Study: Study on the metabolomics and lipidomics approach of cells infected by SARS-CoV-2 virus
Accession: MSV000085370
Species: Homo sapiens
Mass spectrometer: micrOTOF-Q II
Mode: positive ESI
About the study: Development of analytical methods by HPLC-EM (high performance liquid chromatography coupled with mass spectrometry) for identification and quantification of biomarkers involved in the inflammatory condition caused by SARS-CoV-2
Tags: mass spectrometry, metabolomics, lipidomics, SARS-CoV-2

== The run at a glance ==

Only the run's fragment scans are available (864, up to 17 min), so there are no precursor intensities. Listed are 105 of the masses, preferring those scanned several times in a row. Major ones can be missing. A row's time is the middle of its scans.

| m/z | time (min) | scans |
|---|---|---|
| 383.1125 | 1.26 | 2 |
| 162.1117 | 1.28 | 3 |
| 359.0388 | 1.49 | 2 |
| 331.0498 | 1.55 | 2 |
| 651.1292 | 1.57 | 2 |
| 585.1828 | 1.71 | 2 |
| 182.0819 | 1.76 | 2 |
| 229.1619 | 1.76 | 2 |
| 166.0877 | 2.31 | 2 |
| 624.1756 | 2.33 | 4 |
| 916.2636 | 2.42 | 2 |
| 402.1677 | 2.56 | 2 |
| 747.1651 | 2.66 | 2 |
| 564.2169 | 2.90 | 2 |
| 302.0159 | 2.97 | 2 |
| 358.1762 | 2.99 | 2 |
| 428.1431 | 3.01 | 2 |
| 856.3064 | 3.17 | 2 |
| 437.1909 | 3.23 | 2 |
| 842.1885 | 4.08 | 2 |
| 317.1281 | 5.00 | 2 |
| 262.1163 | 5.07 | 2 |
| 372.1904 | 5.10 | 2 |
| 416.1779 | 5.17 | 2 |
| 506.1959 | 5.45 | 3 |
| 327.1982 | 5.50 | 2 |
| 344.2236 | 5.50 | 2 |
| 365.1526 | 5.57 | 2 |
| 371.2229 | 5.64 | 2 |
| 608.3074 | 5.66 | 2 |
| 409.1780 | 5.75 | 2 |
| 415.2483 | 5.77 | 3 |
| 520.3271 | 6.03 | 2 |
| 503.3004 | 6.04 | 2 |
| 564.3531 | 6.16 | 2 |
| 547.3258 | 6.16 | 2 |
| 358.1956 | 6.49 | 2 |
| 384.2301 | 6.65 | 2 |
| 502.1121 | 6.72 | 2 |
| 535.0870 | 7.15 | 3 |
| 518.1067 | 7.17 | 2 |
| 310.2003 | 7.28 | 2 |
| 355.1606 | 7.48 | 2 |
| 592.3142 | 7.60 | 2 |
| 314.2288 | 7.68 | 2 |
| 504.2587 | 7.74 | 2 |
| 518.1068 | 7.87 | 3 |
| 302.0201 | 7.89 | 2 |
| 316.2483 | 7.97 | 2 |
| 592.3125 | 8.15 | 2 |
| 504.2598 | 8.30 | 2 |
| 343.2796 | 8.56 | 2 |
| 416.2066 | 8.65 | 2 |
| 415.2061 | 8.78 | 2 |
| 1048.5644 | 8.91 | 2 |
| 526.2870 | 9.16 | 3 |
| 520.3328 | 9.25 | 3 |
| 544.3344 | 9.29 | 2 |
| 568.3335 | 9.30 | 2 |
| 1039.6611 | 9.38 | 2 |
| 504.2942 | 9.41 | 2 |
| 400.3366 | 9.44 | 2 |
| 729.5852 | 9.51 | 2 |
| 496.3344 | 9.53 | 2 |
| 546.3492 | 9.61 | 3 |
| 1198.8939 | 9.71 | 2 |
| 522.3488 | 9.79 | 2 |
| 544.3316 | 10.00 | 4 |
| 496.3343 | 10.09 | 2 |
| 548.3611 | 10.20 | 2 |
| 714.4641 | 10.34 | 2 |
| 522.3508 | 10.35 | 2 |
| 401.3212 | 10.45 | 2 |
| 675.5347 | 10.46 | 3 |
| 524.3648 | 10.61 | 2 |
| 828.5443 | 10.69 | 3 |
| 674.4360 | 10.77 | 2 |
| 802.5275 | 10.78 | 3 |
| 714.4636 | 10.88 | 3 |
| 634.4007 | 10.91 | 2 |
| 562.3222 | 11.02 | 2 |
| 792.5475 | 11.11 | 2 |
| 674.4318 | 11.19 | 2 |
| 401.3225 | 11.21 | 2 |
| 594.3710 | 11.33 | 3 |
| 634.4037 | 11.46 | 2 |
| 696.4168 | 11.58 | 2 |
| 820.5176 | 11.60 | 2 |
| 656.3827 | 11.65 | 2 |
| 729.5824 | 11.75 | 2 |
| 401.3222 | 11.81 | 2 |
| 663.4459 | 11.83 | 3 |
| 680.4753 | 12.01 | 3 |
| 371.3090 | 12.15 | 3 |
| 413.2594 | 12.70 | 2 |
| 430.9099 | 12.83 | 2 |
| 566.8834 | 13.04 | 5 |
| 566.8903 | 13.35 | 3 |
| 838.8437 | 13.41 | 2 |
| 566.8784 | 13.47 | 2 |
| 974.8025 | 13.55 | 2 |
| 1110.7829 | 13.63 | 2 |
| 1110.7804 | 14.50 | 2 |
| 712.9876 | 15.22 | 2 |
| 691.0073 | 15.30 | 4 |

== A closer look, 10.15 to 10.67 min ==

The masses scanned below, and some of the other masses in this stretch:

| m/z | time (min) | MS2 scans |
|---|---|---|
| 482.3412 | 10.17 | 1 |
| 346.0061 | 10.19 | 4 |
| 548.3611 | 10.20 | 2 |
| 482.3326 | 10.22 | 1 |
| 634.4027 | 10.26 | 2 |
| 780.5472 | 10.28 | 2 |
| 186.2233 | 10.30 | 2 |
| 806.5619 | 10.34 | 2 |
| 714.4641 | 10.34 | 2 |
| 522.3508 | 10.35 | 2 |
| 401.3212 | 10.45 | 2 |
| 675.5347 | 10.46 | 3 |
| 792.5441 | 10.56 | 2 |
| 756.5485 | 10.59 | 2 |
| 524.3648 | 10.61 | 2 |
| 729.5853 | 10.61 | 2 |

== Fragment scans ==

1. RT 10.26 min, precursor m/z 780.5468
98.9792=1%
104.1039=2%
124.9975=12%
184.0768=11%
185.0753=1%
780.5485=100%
Best ion formula, uncertain: C44H79NO8P+. This spectrum alone may not be enough to confirm it.

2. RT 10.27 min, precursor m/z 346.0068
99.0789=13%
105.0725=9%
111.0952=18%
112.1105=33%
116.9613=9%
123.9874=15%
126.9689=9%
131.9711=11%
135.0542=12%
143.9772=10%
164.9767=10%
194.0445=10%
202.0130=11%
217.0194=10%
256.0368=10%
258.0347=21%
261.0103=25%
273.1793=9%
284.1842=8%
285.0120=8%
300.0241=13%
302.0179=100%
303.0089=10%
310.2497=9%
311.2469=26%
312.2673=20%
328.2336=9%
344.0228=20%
Losses from the precursor: CO2 to 302.0179. Small ions: 112.1105 C7H14N+. No confident formula. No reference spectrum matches.

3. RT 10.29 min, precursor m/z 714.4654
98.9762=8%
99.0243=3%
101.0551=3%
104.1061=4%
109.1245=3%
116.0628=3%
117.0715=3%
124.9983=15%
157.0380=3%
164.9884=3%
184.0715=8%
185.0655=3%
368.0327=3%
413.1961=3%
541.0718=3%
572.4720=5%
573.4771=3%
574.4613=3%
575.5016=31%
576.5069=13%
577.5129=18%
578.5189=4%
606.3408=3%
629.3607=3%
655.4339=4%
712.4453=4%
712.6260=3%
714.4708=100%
Best ion formula, uncertain: C38H69NO9P+. Class: Glycerophospholipids.
Assigned peaks:
714.4708 C38H69NO9P+ (precursor)
577.5129 C37H69O4+
575.5016 C37H67O4+
184.0715 C5H15NO4P+
124.9983 C2H6O4P+
104.1061 C5H14NO+

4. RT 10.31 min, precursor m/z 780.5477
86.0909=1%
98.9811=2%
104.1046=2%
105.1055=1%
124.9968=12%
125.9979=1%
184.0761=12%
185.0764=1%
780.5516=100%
Best ion formula, uncertain: C44H79NO8P+. This spectrum alone may not be enough to confirm it.

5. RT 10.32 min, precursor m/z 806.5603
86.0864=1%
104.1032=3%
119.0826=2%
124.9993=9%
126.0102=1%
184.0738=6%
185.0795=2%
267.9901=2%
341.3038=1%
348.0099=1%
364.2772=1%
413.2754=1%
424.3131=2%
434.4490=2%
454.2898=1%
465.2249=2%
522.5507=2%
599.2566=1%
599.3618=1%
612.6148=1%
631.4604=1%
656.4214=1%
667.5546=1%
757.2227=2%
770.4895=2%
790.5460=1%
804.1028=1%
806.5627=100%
Fragments are those of a phosphatidylcholine. Mass fits PC 38:6, C46H80NO8P, as [M+H]+. Only the total of carbons and double bonds is known.
Assigned peaks:
806.5627 C46H81NO8P+ (precursor)
790.5460 C46H79O8P+•
656.4214 C35H63NO8P+
612.6148 C43H80O+•
465.2249 C24H36NO6P+•
424.3131 C25H44O5+•
341.3038 C21H41O3+
124.9993 C2H6O4P+

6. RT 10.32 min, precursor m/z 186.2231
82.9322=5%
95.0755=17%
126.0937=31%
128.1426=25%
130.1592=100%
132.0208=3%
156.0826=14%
Small ions: 130.1592 C8H20N+. No confident formula. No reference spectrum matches.

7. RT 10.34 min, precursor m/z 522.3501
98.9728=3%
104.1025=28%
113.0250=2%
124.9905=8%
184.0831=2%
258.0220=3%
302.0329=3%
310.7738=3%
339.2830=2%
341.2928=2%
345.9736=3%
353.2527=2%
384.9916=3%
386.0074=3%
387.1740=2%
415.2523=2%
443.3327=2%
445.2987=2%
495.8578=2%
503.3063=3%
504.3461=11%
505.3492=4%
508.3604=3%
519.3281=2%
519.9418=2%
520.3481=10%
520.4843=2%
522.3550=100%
Best ion formula, uncertain: C26H53NO7P+.

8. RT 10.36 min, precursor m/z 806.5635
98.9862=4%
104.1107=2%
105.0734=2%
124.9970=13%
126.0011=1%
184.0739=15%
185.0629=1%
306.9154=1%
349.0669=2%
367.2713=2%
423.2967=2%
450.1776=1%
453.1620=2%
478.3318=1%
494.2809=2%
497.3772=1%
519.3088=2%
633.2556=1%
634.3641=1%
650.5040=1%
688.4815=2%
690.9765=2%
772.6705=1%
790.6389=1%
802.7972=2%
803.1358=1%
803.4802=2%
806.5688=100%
Fragments are those of a phosphatidylcholine. Mass fits PC 38:6, C46H80NO8P, as [M+H]+.
Assigned peaks:
806.5688 C46H81NO8P+ (precursor)
688.4815 C44H67NO3P+
650.5040 C35H73NO7P+
519.3088 C29H46NO5P+•
453.1620 C22H30O8P+
423.2967 C24H41NO5+•
367.2713 C21H37NO4+•

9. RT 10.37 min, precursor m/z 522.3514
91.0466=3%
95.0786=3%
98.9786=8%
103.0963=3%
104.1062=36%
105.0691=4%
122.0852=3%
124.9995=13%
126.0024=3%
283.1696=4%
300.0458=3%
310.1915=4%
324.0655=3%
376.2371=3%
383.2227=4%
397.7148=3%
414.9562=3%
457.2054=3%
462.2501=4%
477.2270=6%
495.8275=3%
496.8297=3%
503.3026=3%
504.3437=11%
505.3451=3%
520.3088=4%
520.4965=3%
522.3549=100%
The ion is C26H53NO7P+. Class: Glycerophospholipids.
Assigned peaks:
522.3549 C26H53NO7P+ (precursor)
504.3437 C26H51NO6P+ (H2O lost)
124.9995 C2H6O4P+
105.0691 C8H9+
104.1062 C5H14NO+

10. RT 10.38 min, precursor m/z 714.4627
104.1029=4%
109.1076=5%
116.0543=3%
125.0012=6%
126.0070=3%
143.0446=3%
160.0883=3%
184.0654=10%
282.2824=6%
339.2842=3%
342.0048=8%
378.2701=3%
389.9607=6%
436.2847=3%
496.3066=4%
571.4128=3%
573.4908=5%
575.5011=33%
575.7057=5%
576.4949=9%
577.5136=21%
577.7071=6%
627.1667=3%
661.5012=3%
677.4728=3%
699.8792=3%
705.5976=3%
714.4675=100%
A weak lead: PS 32:2, C38H70NO10P, [M+H-H2O]+.
Assigned peaks:
714.4675 C38H69NO9P+ (precursor)
577.5136 C37H69O4+
576.4949 C36H66NO4+
575.5011 C37H67O4+

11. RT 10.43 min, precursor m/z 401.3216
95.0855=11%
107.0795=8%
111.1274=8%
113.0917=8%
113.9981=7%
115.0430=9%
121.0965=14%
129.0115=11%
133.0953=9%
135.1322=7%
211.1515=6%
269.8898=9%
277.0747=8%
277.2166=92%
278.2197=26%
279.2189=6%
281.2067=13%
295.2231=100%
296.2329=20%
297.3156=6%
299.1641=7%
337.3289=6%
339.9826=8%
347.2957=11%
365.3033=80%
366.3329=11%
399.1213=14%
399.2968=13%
Losses from the precursor: 2 H2O to 365.3033. Small ions: 133.0953 C5H13N2O2+, 95.0855 C7H11+. No confident formula. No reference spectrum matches.

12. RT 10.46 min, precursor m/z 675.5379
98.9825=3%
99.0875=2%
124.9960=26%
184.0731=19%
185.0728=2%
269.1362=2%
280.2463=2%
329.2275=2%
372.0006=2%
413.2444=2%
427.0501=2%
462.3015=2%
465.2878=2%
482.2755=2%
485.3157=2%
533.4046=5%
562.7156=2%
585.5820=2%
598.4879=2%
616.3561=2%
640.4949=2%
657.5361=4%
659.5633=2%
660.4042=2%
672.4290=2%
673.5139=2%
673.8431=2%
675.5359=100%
sphingomyelin; SM 32:1;O2; C37H75N2O6P; [M+H]+. Only the total of carbons and double bonds is known.
Assigned peaks:
675.5359 C37H76N2O6P+ (precursor)
533.4046 C28H58N2O5P+
184.0731 C5H15NO4P+

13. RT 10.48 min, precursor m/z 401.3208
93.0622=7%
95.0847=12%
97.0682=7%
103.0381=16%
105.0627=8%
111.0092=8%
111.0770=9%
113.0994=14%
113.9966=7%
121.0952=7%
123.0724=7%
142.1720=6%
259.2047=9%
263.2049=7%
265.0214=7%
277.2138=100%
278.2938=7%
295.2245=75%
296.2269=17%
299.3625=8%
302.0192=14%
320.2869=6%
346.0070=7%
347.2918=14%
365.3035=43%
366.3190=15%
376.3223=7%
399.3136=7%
Losses from the precursor: 3 H2O to 347.2918. Small ions: 103.0381 C4H7O3+, 95.0847 C7H11+. No confident formula. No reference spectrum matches.

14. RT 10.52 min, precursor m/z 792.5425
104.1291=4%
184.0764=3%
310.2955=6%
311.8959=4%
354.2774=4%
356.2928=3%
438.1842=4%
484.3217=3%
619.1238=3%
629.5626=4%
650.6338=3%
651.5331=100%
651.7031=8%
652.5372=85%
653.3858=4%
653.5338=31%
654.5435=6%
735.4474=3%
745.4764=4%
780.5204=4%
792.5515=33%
phosphatidylethanolamine; PE 40:6; C45H78NO8P; [M+H]+.
Assigned peaks:
792.5515 C45H79NO8P+ (precursor)
652.5372 C39H75NO4P+
651.5331 C43H71O4+

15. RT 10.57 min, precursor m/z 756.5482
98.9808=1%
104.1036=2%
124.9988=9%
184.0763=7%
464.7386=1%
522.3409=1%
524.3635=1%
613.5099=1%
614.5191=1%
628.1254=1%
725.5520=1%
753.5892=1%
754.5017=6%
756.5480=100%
The ion is C42H79NO8P+.

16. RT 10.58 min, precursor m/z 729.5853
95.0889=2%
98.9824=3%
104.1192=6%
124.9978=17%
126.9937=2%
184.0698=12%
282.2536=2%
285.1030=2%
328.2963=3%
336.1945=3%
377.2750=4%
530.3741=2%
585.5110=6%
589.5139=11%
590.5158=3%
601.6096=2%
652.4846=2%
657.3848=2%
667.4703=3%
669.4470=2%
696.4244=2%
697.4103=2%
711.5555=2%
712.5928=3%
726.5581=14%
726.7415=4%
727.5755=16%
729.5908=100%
Likely the lipid SM 36:2;O2 (C41H81N2O6P, [M+H]+).

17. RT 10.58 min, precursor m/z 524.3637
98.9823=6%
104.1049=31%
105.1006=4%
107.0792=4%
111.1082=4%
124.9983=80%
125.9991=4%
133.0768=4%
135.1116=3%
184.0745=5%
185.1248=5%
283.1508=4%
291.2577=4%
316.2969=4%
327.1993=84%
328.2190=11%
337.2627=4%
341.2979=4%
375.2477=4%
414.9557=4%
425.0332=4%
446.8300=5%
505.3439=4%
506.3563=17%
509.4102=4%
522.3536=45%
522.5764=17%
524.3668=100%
The ion is C26H55NO7P+.

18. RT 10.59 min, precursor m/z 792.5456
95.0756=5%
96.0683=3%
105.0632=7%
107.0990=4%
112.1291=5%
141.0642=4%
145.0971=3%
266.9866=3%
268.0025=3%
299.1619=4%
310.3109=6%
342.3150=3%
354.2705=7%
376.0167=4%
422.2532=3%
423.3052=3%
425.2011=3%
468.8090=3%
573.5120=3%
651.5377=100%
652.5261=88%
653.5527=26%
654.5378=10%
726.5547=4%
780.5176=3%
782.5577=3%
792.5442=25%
Best ion formula, uncertain: C45H79NO8P+. A better scan would help confirm this.

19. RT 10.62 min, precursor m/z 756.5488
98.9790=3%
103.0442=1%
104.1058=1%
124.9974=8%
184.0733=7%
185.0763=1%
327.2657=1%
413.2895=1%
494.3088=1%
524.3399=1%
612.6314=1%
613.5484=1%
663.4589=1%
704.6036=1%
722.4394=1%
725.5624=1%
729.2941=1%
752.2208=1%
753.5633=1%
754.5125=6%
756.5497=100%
PC 34:3, C42H78NO8P, [M+H]+; phosphatidylcholine by its class-specific fragments.
Assigned peaks:
756.5497 C42H79NO8P+ (precursor)
613.5484 C41H73O3+
327.2657 C23H35O+
184.0733 C5H15NO4P+
104.1058 C5H14NO+

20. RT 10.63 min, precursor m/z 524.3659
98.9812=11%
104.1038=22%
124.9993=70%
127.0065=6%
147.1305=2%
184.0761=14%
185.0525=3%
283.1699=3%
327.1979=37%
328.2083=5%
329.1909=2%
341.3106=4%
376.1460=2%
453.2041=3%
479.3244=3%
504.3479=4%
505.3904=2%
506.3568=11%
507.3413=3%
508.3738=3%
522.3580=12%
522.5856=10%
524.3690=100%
The ion is C26H55NO7P+. A better scan would help confirm this.

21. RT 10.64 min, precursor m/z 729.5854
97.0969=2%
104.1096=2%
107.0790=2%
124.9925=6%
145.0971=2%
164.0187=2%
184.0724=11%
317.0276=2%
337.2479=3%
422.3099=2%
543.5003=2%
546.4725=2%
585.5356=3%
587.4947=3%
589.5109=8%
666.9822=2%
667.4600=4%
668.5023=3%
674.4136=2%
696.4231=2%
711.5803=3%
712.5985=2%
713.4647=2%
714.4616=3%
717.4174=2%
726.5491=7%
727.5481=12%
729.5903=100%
Level 3: SM 36:2;O2 | C41H81N2O6P | [M+H]+. Sum composition; the individual chains are not resolved.
Assigned peaks:
729.5903 C41H82N2O6P+ (precursor)
711.5803 C41H80N2O5P+ (H2O lost)
184.0724 C5H15NO4P+
145.0971 C6H13N2O2+

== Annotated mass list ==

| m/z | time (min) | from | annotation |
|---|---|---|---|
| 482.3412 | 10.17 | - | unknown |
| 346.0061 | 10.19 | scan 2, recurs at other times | unknown (perhaps background, or a peak's tail) |
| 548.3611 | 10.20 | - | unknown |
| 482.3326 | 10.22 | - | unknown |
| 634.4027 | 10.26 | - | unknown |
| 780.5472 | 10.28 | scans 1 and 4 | tentatively C44H79NO8P+ |
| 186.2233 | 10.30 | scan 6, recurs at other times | unknown (perhaps background, or a peak's tail) |
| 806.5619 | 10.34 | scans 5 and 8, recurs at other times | PC 38:6, C46H80NO8P [M+H]+ (perhaps background, or a peak's tail) |
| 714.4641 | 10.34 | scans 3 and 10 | tentatively PS 32:2, C38H70NO10P [M+H-H2O]+ |
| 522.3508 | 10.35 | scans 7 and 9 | tentatively C26H53NO7P+ |
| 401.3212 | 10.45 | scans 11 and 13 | unknown |
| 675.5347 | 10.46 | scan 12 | SM 32:1;O2, C37H75N2O6P [M+H]+ |
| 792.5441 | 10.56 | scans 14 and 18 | PE 40:6, C45H78NO8P [M+H]+ |
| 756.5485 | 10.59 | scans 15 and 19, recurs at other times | PC 34:3, C42H78NO8P [M+H]+ (perhaps background, or a peak's tail) |
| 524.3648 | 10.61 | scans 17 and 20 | probably C26H55NO7P+ |
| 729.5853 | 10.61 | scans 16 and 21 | likely SM 36:2;O2, C41H81N2O6P [M+H]+ |